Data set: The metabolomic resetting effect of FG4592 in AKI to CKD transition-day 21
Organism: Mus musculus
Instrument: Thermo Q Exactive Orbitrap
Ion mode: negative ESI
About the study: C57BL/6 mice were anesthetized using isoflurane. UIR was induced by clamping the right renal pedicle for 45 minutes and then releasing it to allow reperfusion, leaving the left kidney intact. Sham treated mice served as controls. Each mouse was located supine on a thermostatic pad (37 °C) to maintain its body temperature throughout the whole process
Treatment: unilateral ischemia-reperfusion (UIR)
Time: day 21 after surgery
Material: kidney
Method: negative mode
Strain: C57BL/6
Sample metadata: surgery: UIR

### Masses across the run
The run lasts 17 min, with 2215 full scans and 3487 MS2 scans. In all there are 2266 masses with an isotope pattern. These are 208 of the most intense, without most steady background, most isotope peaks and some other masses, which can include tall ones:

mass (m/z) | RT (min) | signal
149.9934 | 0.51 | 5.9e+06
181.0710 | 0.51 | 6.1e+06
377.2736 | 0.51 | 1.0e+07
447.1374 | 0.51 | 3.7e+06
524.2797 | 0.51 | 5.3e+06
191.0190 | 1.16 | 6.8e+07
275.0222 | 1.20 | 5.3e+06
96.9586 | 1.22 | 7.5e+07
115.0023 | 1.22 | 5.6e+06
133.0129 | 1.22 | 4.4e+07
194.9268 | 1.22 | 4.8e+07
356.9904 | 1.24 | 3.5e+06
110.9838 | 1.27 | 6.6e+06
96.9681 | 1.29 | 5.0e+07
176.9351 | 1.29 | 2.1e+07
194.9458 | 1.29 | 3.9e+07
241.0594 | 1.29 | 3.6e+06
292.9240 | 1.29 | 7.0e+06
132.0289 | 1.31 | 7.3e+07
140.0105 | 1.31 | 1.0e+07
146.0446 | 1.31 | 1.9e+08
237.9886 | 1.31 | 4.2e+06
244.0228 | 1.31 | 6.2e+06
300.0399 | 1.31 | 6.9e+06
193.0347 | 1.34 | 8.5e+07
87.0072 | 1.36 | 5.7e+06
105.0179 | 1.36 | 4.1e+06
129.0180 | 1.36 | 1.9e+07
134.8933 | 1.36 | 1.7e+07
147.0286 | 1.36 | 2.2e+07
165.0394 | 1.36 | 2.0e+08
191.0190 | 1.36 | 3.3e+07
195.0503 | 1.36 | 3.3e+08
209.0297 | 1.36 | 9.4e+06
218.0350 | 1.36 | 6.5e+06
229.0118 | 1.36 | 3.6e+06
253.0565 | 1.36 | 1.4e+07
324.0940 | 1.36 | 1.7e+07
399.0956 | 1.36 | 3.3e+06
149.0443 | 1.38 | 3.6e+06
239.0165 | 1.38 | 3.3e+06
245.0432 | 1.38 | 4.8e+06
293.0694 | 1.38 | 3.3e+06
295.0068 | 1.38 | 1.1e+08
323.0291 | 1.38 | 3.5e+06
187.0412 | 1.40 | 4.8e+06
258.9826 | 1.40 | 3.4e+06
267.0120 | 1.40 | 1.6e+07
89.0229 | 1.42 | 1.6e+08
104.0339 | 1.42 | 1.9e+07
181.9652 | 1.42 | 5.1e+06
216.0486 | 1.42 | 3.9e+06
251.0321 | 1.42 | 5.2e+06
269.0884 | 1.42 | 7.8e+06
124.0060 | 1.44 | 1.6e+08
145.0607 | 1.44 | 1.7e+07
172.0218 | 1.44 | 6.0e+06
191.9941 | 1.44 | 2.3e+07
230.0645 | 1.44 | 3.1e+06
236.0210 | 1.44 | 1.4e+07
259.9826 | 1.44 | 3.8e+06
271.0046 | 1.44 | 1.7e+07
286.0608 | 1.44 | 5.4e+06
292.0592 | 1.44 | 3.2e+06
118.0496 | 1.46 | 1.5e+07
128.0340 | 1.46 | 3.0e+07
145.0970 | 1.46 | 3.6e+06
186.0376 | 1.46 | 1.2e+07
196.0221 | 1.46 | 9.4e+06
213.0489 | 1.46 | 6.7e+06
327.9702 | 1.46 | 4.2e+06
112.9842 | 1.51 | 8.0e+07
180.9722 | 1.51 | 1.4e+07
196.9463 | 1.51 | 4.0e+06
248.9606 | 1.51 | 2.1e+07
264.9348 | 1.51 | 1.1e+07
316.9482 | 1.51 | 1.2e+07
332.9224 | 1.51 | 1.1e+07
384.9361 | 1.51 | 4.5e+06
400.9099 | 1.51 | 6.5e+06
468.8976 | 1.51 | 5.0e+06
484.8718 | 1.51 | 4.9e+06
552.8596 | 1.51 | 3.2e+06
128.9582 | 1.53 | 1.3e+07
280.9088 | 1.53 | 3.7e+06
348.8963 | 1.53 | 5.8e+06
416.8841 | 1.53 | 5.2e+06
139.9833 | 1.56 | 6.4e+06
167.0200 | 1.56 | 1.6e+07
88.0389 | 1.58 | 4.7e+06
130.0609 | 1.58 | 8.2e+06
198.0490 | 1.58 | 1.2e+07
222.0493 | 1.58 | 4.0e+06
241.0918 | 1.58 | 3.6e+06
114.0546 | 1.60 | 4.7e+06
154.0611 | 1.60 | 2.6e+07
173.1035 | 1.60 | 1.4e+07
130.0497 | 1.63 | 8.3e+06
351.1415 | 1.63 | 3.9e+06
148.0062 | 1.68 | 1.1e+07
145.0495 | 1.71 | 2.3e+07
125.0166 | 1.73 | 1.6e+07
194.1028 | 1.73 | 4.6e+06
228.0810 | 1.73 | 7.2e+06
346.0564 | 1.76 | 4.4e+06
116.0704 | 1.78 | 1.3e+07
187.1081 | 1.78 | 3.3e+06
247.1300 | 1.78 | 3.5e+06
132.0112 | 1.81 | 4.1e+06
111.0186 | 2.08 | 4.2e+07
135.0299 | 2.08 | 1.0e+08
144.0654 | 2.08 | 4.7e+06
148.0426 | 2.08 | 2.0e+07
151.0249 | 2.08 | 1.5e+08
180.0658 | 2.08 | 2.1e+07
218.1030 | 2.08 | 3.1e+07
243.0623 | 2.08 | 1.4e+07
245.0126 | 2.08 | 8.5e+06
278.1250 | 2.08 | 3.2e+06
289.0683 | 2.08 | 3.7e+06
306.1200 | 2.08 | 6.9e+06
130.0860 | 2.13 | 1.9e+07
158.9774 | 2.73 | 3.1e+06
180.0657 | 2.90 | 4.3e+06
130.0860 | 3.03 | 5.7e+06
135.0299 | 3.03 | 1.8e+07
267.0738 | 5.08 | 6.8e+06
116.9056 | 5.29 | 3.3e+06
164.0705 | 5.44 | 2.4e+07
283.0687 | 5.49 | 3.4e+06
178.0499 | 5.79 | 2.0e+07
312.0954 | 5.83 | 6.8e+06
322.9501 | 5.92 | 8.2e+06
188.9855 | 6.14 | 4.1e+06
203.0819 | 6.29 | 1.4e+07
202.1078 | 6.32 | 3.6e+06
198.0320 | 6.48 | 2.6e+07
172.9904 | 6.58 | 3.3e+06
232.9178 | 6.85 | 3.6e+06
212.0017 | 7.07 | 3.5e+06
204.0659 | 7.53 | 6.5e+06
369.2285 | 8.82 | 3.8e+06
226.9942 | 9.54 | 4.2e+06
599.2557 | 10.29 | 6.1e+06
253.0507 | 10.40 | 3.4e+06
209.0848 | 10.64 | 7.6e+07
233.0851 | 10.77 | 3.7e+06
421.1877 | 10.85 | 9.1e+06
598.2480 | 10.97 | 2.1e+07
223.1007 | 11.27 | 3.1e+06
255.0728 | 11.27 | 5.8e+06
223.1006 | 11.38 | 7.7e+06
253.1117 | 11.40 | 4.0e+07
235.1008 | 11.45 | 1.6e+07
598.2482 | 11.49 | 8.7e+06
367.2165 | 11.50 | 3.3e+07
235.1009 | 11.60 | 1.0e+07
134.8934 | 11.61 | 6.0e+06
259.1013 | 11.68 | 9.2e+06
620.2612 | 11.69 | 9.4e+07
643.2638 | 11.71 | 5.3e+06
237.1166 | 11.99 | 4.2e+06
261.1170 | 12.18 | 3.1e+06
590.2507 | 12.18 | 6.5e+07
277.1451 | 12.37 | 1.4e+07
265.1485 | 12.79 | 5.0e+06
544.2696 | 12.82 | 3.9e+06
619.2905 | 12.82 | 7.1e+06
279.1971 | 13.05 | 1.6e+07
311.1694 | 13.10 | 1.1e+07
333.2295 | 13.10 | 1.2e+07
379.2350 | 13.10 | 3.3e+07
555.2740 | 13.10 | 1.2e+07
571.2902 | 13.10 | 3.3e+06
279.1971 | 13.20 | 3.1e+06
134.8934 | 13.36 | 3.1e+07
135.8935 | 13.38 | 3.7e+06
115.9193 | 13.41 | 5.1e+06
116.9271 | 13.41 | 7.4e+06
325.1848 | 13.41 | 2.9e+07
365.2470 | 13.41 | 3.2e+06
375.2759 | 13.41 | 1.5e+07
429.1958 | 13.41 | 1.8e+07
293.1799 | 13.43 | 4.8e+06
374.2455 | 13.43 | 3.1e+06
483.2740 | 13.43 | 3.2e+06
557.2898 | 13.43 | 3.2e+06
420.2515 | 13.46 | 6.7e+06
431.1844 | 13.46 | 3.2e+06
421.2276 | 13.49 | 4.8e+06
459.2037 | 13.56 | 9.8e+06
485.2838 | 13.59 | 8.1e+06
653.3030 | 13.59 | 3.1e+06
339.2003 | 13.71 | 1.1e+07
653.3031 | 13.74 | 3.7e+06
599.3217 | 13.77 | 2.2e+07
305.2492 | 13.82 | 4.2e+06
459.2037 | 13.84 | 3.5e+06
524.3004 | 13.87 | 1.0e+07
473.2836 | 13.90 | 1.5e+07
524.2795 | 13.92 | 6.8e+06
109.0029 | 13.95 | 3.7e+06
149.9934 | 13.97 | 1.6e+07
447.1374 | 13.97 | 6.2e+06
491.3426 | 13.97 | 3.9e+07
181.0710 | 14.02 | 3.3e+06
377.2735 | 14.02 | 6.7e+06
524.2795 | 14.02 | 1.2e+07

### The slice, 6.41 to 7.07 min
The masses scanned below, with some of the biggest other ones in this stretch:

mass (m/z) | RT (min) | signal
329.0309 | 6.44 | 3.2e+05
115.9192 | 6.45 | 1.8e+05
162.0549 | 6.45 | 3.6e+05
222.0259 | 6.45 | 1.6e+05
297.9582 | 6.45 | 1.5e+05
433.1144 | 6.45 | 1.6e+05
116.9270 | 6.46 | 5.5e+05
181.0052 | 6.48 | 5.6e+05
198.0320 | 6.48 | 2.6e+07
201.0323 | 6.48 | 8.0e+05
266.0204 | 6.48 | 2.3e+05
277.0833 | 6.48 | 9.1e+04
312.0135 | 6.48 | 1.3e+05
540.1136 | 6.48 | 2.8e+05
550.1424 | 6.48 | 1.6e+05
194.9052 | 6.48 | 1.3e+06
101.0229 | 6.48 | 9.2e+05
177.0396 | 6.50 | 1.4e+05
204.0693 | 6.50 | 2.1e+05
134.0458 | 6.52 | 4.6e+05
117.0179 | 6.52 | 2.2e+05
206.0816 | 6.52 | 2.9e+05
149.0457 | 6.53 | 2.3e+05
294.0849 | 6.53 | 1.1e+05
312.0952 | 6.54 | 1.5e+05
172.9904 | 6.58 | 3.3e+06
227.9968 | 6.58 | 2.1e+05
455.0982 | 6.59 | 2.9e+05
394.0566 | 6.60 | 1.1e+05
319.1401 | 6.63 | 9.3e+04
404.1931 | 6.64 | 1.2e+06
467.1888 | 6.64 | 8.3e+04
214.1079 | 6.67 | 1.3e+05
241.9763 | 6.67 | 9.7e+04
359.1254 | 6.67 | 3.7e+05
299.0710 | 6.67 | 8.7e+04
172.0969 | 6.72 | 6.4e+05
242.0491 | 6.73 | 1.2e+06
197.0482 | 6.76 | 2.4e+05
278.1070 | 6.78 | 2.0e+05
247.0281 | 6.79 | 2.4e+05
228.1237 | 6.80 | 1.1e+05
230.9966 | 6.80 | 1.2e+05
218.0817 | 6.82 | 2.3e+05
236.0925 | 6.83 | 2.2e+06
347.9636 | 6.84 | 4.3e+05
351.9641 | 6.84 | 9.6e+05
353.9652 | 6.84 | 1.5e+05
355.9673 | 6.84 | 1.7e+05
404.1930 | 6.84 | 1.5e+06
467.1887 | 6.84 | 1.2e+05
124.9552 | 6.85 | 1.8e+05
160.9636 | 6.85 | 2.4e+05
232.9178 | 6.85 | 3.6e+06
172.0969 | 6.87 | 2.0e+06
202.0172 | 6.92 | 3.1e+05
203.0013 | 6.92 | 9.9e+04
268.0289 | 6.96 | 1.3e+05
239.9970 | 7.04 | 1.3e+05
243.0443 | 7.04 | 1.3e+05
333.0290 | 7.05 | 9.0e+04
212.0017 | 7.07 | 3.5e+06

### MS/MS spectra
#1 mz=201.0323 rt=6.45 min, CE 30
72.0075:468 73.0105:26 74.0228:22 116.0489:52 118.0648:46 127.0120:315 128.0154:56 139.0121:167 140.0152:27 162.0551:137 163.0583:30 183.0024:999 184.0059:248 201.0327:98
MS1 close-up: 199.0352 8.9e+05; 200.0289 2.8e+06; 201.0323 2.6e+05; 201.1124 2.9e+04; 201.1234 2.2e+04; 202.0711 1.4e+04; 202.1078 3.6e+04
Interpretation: Fragments with one fitting formula: 139.0121 C5H3N2O3-, 72.0075 C2H2NO2-. Formula: undetermined. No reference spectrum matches.

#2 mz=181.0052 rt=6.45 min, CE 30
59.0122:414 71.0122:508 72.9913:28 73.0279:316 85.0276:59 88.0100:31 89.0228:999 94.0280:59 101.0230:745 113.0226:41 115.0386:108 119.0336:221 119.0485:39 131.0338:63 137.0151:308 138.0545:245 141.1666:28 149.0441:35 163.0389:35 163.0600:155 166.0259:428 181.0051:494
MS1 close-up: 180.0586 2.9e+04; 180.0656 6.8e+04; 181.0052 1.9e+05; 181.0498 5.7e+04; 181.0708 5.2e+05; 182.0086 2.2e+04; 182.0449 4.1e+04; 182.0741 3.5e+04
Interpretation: The ion is C9H6ClO2-. The spectrum may be mixed.

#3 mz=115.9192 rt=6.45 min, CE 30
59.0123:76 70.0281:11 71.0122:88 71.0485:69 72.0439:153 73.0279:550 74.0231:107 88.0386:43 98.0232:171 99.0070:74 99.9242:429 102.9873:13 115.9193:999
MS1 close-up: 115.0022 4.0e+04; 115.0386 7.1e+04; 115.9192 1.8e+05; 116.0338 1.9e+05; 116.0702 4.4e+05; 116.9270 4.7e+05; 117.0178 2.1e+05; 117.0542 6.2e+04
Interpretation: Formula: undetermined. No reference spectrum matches. The spectrum may be mixed.

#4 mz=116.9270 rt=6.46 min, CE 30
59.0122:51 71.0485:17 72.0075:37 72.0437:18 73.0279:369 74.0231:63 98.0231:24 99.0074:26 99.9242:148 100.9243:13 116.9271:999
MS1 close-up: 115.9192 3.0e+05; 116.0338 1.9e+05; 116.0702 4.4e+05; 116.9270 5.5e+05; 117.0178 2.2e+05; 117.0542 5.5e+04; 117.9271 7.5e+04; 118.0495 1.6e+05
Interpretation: Formula: undetermined. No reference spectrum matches.

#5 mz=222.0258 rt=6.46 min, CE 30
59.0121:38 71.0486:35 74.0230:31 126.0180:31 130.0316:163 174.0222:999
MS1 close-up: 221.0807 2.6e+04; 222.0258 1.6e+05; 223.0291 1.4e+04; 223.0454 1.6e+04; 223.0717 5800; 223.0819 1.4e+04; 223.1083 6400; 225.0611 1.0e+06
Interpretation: Neutral losses: CH4S to 174.0222. Tentative formulas, best first: C7H12NO3S2- 0.78; C6H8NO8- 0.22. Top candidate: [M-H]- of C7H13NO3S2. Under C7H12NO3S2-: peaks explained: 174.0222 C6H8NO3S-, 130.0316 C5H8NOS-. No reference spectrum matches.

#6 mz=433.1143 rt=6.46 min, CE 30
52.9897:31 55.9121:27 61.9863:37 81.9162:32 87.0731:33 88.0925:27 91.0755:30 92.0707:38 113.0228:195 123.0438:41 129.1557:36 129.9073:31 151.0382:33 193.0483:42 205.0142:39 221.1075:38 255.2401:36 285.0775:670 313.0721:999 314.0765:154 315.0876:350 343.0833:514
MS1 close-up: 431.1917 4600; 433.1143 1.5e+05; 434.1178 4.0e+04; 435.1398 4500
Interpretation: Likely formula C21H22O10 ([M-H]-, ion C21H21O10-).
Peak formulas, by exact mass: m/z 113.0228 C5H5O3- | m/z 123.0438 C7H7O2- | m/z 193.0483 C10H9O4- | m/z 313.0721 C17H13O6- loss of C4H8O4 | m/z 315.0876 C17H15O6- loss of C4H6O4

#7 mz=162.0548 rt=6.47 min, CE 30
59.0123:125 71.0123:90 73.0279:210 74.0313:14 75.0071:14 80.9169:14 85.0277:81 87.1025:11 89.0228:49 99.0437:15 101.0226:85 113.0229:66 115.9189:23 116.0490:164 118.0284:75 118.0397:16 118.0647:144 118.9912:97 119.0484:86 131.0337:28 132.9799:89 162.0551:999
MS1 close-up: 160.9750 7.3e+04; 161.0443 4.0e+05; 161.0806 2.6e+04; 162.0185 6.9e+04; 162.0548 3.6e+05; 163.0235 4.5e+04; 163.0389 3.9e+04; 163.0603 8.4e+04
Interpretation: Neutral losses: HNCO to 119.0484, CO2 to 118.0647, CH2O2 to 116.0490. Tentative formulas, best first: C9H8NO2- 0.94. Under C9H8NO2-: fragment formulas: 119.0484 C8H7O-, 118.0647 C8H8N-, 118.0284 C7H4NO-, 116.0490 C8H6N-, 85.0277 C4H5O2-, 73.0279 C3H5O2-, 71.0123 C3H3O2-, 59.0123 C2H3O2-. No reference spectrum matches.

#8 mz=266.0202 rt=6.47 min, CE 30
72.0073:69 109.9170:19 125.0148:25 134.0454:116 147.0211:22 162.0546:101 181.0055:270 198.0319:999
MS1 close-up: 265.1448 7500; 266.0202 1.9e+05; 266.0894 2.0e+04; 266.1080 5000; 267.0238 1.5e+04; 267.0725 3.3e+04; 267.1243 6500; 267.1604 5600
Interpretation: Likely formula C9H10ClNO2 ([M-H+HCOONa]-, ion C10H10ClNNaO4-). Another ion of the same compound would help confirm this.
Peak formulas, by exact mass: m/z 134.0454 C4H8NO4- loss of C6H2ClNa | m/z 162.0546 C9H8NO2- loss of CH2ClNaO2 | m/z 181.0055 C9H6ClO2- loss of CH4NNaO2 | m/z 198.0319 C9H9ClNO2- loss of CHNaO2

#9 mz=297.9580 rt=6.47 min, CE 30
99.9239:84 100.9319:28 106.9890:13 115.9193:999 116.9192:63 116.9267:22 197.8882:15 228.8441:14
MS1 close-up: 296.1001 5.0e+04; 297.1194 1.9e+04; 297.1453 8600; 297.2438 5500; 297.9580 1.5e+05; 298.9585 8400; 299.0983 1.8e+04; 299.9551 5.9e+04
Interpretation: Likely inorganic or metal-containing ion.

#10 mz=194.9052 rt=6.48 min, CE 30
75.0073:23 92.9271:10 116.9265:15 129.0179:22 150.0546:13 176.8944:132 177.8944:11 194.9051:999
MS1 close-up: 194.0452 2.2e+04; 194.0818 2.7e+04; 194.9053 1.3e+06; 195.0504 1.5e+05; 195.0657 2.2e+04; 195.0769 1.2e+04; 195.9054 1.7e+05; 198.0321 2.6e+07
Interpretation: Likely inorganic or metal-containing ion.

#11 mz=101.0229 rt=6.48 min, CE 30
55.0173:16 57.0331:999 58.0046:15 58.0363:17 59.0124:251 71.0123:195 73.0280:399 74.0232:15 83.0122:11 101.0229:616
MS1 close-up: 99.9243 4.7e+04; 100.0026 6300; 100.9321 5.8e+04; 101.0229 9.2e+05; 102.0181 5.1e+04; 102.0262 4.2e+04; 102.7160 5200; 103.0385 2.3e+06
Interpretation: The ion is C4H5O3-. A better scan would help confirm this.
Peak formulas, by exact mass: m/z 57.0331 C3H5O- loss of CO2 | m/z 59.0124 C2H3O2- loss of C2H2O | m/z 71.0123 C3H3O2- loss of CH2O | m/z 73.0280 C3H5O2- loss of CO | m/z 101.0229 precursor

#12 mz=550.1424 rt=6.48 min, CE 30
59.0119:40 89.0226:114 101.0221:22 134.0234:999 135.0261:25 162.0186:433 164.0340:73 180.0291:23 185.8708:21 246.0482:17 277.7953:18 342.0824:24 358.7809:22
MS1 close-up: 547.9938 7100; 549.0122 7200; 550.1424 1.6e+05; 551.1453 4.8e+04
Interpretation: Fragments with one fitting formula: 89.0226 C3H5O3-. Tentative formulas, best first: C21H28NO16- 0.27. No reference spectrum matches.

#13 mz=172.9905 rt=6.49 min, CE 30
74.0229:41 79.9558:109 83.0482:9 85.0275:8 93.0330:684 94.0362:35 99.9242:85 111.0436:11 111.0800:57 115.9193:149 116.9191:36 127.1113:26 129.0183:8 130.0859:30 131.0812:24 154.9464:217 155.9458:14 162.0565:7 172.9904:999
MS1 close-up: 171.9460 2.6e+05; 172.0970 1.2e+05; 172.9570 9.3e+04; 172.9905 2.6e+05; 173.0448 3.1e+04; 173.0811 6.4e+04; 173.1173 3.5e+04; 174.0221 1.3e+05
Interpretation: Neutral losses: SO3 to 93.0330. Formula: undetermined. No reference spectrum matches. The spectrum may be mixed.

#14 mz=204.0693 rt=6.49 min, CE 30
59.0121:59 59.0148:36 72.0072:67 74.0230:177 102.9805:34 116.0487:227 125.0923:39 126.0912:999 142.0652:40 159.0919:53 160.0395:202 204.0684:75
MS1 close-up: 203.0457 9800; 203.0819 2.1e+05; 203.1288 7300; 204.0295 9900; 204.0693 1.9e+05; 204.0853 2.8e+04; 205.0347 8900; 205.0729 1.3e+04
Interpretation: Likely formula C8H15NO3S ([M-H]-, ion C8H14NO3S-). Likely class: Carboxylic acids and derivatives.
Structure candidates for C8H15NO3S [M-H]-, most likely first: 2-(pentanoylamino)-3-sulfanylpropanoic acid, CCCCC(=O)NC(CS)C(=O)O, p=17% | CCC(C)C(=O)NC(CS)C(=O)O (in silico), p=3% | not listed, p=80%
Peak formulas, by exact mass: m/z 59.0121 C2H3O2- loss of C6H11NOS | m/z 72.0072 C2H2NO2- loss of C6H12OS | m/z 74.0230 C2H4NO2- loss of C6H10OS | m/z 116.0487 C8H6N- | m/z 126.0912 C7H12NO- loss of CH2O2S | m/z 204.0684 precursor

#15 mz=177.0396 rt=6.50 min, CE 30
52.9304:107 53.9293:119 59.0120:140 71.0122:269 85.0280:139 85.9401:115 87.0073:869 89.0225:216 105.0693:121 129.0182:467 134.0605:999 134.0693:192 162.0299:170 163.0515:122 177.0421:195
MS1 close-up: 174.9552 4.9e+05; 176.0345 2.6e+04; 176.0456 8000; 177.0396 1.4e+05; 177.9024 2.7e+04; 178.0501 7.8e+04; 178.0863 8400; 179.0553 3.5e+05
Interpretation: The ion is C6H9O6-.
Peak formulas, by exact mass: m/z 59.0120 C2H3O2- loss of C4H6O4 | m/z 71.0122 C3H3O2- loss of C3H6O4 | m/z 85.0280 C4H5O2- loss of C2H4O4 | m/z 87.0073 C3H3O3- loss of C3H6O3 | m/z 89.0225 C3H5O3- loss of C3H4O3 | m/z 129.0182 C5H5O4- loss of CH4O2

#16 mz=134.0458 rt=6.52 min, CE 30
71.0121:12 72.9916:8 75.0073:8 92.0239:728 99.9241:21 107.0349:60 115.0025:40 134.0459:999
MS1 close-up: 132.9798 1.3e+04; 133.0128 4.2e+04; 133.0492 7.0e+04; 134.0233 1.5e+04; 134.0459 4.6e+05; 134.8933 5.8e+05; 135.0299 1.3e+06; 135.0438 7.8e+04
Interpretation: The ion is C5H4N5-. A better scan would help confirm this.
Peak formulas, by exact mass: m/z 92.0239 C4H2N3- loss of CH2N2 | m/z 107.0349 C4H3N4- loss of HCN | m/z 134.0459 precursor

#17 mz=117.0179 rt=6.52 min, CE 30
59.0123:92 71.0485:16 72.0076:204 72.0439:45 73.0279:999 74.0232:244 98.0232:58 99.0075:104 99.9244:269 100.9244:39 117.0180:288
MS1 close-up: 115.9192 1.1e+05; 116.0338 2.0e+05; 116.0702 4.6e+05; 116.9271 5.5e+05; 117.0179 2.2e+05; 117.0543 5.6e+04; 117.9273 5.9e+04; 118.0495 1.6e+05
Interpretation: Neutral losses: CO2 to 73.0279. Tentative formulas, best first: C4H5O4- 0.84. Top candidate: [M-H]- of C4H6O4. Under C4H5O4-: fragment formulas: 99.0075 C4H3O3-, 73.0279 C3H5O2-, 59.0123 C2H3O2-. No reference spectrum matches. The spectrum may be mixed.

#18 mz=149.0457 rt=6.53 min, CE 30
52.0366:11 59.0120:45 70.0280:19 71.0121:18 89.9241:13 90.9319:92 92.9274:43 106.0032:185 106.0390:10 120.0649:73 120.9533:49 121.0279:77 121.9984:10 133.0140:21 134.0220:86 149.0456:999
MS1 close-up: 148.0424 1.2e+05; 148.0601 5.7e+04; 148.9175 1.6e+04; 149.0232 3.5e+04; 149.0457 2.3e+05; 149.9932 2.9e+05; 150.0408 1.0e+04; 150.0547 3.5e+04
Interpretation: Best ion formula, uncertain: C6H5N4O-.
Peak formulas, by exact mass: m/z 106.0032 C4N3O- loss of C2H5N | m/z 106.0390 C5H4N3- loss of HNCO | m/z 149.0456 precursor

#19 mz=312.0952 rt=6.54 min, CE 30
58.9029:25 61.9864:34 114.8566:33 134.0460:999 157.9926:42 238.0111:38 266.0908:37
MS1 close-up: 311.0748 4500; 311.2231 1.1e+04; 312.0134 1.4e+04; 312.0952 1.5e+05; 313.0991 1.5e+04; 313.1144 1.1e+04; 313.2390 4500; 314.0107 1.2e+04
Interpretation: Formula: undetermined. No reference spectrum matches.

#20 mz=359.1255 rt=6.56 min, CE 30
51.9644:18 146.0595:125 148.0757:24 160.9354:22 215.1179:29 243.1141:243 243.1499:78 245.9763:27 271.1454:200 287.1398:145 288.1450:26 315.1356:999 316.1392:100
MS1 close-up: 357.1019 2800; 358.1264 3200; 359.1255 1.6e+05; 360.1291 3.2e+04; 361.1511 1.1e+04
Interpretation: Likely formula C18H20N2O6 ([M-H]-, ion C18H19N2O6-). Likely class: Tetrapyrroles and derivatives.
Structure candidates for C18H20N2O6 [M-H]-, most likely first: CC1=C(CCC(=O)O)C(=Cc2[nH]c(C=O)c(C)c2CCC(=O)O)NC1=O (in silico), p=12% | not listed, p=88%
Peak formulas, by exact mass: m/z 146.0595 C9H8NO- | m/z 243.1141 C14H15N2O2- loss of C4H4O4 | m/z 243.1499 C15H19N2O- loss of C3O5 | m/z 271.1454 C16H19N2O2- loss of C2O4 | m/z 287.1398 C16H19N2O3- loss of C2O3 | m/z 315.1356 C17H19N2O4- loss of CO2

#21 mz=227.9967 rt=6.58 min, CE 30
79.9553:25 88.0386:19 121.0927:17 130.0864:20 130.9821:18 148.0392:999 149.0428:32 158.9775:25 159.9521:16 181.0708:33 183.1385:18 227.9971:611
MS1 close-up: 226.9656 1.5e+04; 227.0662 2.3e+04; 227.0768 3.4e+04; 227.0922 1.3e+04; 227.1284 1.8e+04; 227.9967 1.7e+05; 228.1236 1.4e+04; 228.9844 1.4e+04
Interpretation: Likely formula C8H7NO5S ([M-H]-, ion C8H6NO5S-).
Structure candidates for C8H7NO5S [M-H]-, most likely first: (5-hydroxy-1H-indol-6-yl) hydrogen sulfate, O=S(=O)(O)Oc1cc2[nH]ccc2cc1O, p=7% | 5,6-dihydroxyindole-1-sulfonic acid, O=S(=O)(O)n1ccc2cc(O)c(O)cc21, p=4% | N#CCc1ccc(O)c(OS(=O)(=O)O)c1 (in silico), p=3% | not listed, p=86%
Peak formulas, by exact mass: m/z 148.0392 C8H6NO2- loss of SO3 | m/z 227.9971 precursor

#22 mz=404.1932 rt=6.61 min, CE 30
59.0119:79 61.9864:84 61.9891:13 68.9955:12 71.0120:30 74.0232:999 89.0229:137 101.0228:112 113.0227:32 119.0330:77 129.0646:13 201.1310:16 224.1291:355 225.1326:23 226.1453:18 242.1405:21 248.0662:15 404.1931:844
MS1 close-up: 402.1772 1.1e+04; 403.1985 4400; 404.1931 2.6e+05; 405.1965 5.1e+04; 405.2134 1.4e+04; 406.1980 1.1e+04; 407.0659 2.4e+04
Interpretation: Likely formula C18H31NO9 ([M-H]-, ion C18H30NO9-).
Peak formulas, by exact mass: m/z 59.0119 C2H3O2- | m/z 74.0232 C2H4NO2- | m/z 89.0229 C3H5O3- | m/z 101.0228 C4H5O3- | m/z 119.0330 C4H7O4- | m/z 224.1291 C12H18NO3- loss of C6H12O6 | m/z 404.1931 precursor

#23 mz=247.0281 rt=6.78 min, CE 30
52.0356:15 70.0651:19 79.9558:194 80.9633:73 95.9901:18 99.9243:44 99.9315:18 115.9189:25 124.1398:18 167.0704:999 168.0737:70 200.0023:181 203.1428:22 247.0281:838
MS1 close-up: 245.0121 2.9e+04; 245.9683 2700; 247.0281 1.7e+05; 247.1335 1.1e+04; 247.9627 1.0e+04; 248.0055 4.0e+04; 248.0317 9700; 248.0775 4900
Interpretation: Best ion formula, uncertain: C9H11O6S-. The call may need more than this one scan.
Peak formulas, by exact mass: m/z 80.9633 HO3S- loss of C9H10O3 | m/z 167.0704 C9H11O3- loss of SO3 | m/z 247.0281 precursor

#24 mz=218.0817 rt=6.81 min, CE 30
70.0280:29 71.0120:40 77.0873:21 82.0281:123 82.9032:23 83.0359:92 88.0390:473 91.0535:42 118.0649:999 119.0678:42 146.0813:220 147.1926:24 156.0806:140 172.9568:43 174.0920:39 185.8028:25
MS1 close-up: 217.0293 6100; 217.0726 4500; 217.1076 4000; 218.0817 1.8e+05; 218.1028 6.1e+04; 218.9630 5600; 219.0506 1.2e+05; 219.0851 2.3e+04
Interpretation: Likely formula C12H13NO3 ([M-H]-, ion C12H12NO3-).
Peak formulas, by exact mass: m/z 82.0281 C4H4NO- loss of C8H8O2 | m/z 88.0390 C3H6NO2- loss of C9H6O | m/z 91.0535 C7H7- loss of C5H5NO3 | m/z 118.0649 C8H8N- loss of C4H4O3 | m/z 156.0806 C11H10N- loss of CH2O3

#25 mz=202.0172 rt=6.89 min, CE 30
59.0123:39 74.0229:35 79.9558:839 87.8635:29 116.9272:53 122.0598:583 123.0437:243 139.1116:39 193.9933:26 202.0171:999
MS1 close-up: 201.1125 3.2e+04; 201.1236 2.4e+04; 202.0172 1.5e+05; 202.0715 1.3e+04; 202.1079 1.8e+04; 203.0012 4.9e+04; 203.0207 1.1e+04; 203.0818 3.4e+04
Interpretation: Likely formula C7H9NO4S ([M-H]-, ion C7H8NO4S-).
Structure candidates for C7H9NO4S [M-H]-, most likely first: NCc1cccc(OS(=O)(=O)O)c1 (in silico), p=7% | 2-amino-p-cresol sulfate, Cc1ccc(OS(=O)(=O)O)cc1N, p=4% | not listed, p=89%
Peak formulas, by exact mass: m/z 59.0123 C2H3O2- loss of C5H5NO2S | m/z 74.0229 C2H4NO2- loss of C5H4O2S | m/z 122.0598 C7H8NO- loss of SO3 | m/z 123.0437 C7H7O2- loss of HNO2S | m/z 202.0171 precursor

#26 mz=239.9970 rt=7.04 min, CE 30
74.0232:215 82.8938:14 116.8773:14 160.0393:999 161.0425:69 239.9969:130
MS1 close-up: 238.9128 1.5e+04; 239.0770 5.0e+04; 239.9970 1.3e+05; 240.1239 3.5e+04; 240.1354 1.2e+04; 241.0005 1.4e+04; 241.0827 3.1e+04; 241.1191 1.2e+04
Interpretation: Likely formula C9H7NO5S ([M-H]-, ion C9H6NO5S-).
Peak formulas, by exact mass: m/z 160.0393 C9H6NO2- loss of SO3 | m/z 239.9969 precursor

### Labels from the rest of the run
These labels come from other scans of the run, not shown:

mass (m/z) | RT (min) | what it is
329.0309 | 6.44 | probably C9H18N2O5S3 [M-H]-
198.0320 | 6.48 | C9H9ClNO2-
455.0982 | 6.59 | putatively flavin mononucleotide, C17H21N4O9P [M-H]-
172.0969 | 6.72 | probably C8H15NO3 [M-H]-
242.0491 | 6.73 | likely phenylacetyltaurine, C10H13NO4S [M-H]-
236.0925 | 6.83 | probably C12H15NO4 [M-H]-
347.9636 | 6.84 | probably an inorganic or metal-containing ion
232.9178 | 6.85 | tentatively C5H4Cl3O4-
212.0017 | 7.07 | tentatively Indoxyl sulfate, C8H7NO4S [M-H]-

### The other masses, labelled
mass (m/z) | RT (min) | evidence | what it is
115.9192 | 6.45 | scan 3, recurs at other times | unknown (perhaps background, or a peak's tail)
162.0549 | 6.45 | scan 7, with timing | probably an in-source fragment of the molecule that gives 266.0204 (C9H10ClNO2)
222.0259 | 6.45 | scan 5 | unknown
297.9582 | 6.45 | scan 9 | probably an inorganic or metal-containing ion
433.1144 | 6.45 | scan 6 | probably C21H22O10 [M-H]-
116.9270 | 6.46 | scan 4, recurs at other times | unknown (perhaps background, or a peak's tail)
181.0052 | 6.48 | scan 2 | probably C9H6ClO2- (the spectrum may be mixed)
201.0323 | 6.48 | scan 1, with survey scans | probably an isotope peak of 198.0320
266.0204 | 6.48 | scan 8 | probably C9H10ClNO2 [M-H+HCOONa]-
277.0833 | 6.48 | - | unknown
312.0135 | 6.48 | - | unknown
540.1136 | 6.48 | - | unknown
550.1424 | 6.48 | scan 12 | unknown
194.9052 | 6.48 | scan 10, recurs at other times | probably an inorganic or metal-containing ion (perhaps background, or a peak's tail)
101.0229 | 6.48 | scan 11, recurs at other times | probably C4H5O3- (perhaps background, or a peak's tail)
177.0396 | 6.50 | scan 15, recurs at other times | C6H9O6- (perhaps background, or a peak's tail)
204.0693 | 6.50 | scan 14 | probably C8H15NO3S [M-H]-
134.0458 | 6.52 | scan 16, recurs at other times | probably C5H4N5- (perhaps background, or a peak's tail)
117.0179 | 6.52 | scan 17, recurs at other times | unknown (perhaps background, or a peak's tail)
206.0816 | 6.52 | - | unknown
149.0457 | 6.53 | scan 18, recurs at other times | tentatively C6H5N4O- (perhaps background, or a peak's tail)
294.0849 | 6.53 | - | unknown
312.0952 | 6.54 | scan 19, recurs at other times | unknown (perhaps background, or a peak's tail)
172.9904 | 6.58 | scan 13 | unknown
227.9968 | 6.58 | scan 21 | probably C8H7NO5S [M-H]-
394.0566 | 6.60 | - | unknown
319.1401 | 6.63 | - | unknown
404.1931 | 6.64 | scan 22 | probably C18H31NO9 [M-H]-
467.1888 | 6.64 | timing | probably [M+NO3]- of the molecule that gives 404.1931 (C18H31NO9)
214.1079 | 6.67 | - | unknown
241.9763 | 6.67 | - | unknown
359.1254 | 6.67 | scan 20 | probably C18H20N2O6 [M-H]-
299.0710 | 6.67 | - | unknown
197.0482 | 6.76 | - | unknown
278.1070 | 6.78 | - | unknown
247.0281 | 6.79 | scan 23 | tentatively C9H11O6S-
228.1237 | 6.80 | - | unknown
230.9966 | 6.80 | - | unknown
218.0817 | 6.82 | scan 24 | probably C12H13NO3 [M-H]-
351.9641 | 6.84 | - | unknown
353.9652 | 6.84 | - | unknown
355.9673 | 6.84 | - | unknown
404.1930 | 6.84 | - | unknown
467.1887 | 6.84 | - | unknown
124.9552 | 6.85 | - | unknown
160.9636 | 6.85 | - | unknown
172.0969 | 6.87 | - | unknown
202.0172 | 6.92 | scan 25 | probably C7H9NO4S [M-H]-
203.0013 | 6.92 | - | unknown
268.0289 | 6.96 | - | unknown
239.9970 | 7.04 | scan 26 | probably C9H7NO5S [M-H]-
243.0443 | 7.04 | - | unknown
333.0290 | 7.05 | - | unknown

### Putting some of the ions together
- At 6.48 min, 2 masses probably come from one molecule, C9H10ClNO2: 266.0204 [M-H+HCOONa]- and 162.0549 fragment.
- At 6.64 min, 2 masses probably come from one molecule, C18H31NO9: 404.1931 [M-H]- and 467.1888 [M+NO3]-.